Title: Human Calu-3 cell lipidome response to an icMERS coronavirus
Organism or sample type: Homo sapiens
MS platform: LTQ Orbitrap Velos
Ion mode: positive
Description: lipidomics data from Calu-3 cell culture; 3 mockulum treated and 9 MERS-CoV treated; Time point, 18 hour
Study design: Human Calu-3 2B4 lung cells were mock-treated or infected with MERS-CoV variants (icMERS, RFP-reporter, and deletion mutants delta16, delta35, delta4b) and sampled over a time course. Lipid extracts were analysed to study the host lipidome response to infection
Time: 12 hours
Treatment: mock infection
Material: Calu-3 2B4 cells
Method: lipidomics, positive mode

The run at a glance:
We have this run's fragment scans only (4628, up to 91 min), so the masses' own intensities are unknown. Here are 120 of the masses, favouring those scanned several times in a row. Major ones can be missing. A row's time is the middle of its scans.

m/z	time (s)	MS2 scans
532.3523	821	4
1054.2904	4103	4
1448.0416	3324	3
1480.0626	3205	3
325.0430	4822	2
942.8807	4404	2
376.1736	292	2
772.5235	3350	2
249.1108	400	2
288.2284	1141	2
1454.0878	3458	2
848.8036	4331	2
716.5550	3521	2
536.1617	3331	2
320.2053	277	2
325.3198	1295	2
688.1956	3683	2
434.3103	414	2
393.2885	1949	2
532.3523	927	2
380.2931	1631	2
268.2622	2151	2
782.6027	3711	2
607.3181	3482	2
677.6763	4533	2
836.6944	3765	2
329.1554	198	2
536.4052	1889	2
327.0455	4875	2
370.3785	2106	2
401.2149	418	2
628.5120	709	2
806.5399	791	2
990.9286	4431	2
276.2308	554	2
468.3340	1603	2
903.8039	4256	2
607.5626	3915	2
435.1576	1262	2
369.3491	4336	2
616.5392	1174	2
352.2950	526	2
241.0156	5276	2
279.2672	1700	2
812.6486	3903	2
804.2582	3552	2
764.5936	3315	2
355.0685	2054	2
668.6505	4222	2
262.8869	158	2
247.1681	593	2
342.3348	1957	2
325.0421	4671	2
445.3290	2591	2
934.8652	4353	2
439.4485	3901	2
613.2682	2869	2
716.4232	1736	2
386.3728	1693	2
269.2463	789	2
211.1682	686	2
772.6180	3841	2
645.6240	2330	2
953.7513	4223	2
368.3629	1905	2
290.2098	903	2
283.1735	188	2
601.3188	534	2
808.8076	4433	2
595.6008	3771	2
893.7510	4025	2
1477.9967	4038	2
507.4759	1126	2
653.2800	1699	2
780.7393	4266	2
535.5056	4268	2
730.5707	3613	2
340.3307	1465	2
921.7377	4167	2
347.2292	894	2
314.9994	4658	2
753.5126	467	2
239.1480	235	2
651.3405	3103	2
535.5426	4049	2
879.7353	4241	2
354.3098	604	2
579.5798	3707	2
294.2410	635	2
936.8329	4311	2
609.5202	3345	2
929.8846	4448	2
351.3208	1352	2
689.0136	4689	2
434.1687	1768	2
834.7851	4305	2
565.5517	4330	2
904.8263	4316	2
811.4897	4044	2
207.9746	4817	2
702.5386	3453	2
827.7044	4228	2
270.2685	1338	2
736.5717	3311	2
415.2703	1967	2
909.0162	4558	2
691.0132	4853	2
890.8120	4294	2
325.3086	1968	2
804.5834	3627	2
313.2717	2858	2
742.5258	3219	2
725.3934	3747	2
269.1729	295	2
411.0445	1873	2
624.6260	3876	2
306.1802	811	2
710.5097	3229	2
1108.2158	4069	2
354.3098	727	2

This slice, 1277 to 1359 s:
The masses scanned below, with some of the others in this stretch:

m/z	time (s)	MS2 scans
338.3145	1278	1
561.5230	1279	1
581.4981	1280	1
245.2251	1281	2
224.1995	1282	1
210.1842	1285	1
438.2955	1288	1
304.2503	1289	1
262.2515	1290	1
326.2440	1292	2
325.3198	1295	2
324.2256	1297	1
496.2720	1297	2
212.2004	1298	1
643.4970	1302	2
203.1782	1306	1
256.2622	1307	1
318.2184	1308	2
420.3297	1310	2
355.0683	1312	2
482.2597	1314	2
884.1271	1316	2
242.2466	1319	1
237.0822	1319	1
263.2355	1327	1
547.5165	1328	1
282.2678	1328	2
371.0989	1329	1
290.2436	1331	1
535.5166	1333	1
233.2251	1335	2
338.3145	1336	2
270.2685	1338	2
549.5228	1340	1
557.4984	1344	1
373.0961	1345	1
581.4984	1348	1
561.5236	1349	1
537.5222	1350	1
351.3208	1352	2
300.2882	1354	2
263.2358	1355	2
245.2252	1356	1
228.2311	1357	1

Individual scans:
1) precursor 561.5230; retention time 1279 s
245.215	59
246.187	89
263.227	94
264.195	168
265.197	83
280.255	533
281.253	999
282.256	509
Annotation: Tentative composition C36H67N2O2+. What was isolated is the M+2 isotope of that ion.

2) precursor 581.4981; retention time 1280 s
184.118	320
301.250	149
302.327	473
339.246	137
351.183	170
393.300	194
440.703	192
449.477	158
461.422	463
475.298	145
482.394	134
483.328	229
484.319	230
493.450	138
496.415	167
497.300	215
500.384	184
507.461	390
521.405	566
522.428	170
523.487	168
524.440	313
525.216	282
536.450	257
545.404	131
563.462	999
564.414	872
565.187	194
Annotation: Tentative composition C36H66N2NaO2+. Another ion of the same compound would help confirm this.

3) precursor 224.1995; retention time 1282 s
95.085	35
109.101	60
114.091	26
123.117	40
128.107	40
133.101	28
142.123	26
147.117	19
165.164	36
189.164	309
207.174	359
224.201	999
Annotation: A weak lead: FA 14:2 amide, C14H25NO, [M+H]+. Estimated probability 0.75.
Peak assignments: 224.201: C14H26NO+ (precursor); 207.174: C14H23O+ (loss of NH3); 189.164: C14H21+ (loss of H2O + NH3); 165.164: C12H21+ (loss of C2H5NO); 147.117: C11H15+; 142.123: C8H16NO+ (loss of C6H10); 128.107: C7H14NO+ (loss of C7H12); 123.117: C9H15+; 114.091: C6H12NO+; 109.101: C8H13+; 95.085: C7H11+

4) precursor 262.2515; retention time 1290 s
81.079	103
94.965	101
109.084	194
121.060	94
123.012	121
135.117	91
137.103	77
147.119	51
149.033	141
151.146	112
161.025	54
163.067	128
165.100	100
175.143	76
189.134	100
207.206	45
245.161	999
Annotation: Tentative composition C18H32N+. A better scan would help confirm this. Much of the strong signal is not assigned to this ion.

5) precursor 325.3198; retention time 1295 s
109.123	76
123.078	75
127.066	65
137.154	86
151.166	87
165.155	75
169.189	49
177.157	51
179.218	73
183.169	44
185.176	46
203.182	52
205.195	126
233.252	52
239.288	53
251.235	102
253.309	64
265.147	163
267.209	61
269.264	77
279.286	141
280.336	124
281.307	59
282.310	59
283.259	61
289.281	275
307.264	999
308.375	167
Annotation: Tentative composition C20H41N2O+. A better scan would help confirm this. Much of the strong signal is not assigned to this ion.

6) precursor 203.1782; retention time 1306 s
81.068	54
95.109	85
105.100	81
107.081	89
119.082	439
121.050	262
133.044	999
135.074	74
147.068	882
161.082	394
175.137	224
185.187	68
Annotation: Composition C15H23+; not identified further. A better scan would help confirm this. Much of the strong signal is not assigned to this ion.

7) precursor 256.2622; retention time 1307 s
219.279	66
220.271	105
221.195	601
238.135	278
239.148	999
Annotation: Tentative composition C16H34NO+. Much of the strong signal is not assigned to this ion.

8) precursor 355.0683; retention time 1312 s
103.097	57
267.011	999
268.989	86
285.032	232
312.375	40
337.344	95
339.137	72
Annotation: Reads as siloxane background ion. A better scan would help confirm this. Estimated probability 0.93.

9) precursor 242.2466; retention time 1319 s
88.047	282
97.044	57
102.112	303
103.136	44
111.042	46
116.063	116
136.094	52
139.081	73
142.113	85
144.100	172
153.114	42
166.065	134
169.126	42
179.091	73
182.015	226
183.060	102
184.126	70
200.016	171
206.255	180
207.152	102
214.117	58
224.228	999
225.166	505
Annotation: Tentative composition C15H32NO+. Much of the strong signal is not assigned to this ion.

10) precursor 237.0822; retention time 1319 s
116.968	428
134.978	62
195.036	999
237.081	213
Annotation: Reads as inorganic or metal-containing ion. Estimated probability 0.93.

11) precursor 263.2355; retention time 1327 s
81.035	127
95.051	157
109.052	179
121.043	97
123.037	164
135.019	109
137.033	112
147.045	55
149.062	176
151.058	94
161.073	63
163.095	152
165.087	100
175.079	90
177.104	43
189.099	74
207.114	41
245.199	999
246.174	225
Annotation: Composition C18H31O+; not identified further. A better scan would help confirm this. Much of the strong signal is not assigned to this ion.

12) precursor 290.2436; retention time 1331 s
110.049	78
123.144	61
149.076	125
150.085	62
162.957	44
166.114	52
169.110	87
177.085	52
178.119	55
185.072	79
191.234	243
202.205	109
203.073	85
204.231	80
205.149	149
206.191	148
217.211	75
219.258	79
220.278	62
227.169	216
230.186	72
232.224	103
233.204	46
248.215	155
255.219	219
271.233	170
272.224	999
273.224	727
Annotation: Composition C17H33NNaO+; not identified further. Another ion of the same compound would help confirm this. Much of the strong signal is not assigned to this ion.

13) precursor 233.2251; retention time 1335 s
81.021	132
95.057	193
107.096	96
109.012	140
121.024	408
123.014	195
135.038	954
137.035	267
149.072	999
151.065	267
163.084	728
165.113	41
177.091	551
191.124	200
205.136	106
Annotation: Composition C17H29+; not identified further. A better scan would help confirm this. Much of the strong signal is not assigned to this ion.

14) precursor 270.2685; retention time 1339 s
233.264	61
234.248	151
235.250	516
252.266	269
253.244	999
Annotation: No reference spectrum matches. No formula scored well. Mass differences fit NH3 to 253.244, 2 H2O to 234.248.

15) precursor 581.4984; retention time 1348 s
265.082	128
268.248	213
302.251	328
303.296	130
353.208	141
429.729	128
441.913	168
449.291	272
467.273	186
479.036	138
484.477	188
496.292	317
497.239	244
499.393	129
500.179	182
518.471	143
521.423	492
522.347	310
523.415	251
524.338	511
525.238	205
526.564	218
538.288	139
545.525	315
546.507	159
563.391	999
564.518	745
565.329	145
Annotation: Tentative composition C36H66N2NaO2+. Another ion of the same compound would help confirm this.

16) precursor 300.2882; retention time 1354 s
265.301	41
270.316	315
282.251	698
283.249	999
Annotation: Tentative composition C18H38NO2+. A better scan would help confirm this. Much of the strong signal is not assigned to this ion.

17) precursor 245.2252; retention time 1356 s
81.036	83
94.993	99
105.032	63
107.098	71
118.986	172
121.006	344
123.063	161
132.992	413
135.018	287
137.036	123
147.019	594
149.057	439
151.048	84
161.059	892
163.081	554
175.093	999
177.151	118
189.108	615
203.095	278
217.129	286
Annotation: Composition C18H29+; not identified further. A better scan would help confirm this. Much of the strong signal is not assigned to this ion.

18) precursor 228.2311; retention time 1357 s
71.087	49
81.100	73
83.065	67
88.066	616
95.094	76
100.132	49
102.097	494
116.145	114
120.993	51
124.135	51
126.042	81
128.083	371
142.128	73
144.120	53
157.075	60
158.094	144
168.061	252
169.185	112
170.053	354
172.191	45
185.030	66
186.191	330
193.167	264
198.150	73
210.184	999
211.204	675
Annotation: Tentative composition C14H30NO+. Much of the strong signal is not assigned to this ion.

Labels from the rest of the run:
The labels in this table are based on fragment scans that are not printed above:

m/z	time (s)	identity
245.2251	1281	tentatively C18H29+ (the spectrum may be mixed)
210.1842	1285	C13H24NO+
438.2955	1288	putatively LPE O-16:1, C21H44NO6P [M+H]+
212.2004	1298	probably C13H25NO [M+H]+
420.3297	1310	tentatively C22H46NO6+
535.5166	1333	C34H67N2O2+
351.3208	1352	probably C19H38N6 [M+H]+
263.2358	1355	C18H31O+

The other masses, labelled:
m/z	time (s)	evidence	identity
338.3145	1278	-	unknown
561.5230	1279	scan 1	perhaps an isotope peak of C36H67N2O2+
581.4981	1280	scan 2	tentatively C36H66N2NaO2+
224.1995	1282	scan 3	tentatively FA 14:2 amide, C14H25NO [M+H]+
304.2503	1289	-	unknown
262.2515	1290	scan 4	tentatively C18H32N+ (the spectrum may be mixed)
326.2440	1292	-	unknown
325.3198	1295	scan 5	tentatively C20H41N2O+ (the spectrum may be mixed)
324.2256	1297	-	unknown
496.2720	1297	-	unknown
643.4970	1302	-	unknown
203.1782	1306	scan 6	probably C15H23+ (the spectrum may be mixed)
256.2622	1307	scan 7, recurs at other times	tentatively C16H34NO+ (the spectrum may be mixed) (perhaps background, or a peak's tail)
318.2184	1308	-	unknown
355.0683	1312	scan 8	probably a siloxane background ion
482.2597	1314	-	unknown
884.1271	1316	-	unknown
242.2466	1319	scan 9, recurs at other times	tentatively C15H32NO+ (the spectrum may be mixed) (perhaps background, or a peak's tail)
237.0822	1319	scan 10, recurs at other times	probably an inorganic or metal-containing ion (perhaps background, or a peak's tail)
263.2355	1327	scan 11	probably C18H31O+ (the spectrum may be mixed)
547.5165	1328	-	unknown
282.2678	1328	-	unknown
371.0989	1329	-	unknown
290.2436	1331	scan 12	probably C17H33NNaO+ (the spectrum may be mixed)
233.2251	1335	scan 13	probably C17H29+ (the spectrum may be mixed)
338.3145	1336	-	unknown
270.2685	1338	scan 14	unknown
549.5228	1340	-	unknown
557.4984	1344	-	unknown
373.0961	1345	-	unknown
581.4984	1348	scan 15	tentatively C36H66N2NaO2+
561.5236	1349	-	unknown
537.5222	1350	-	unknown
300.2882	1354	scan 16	tentatively C18H38NO2+ (the spectrum may be mixed)
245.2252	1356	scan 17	probably C18H29+ (the spectrum may be mixed)
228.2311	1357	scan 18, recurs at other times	tentatively C14H30NO+ (the spectrum may be mixed) (perhaps background, or a peak's tail)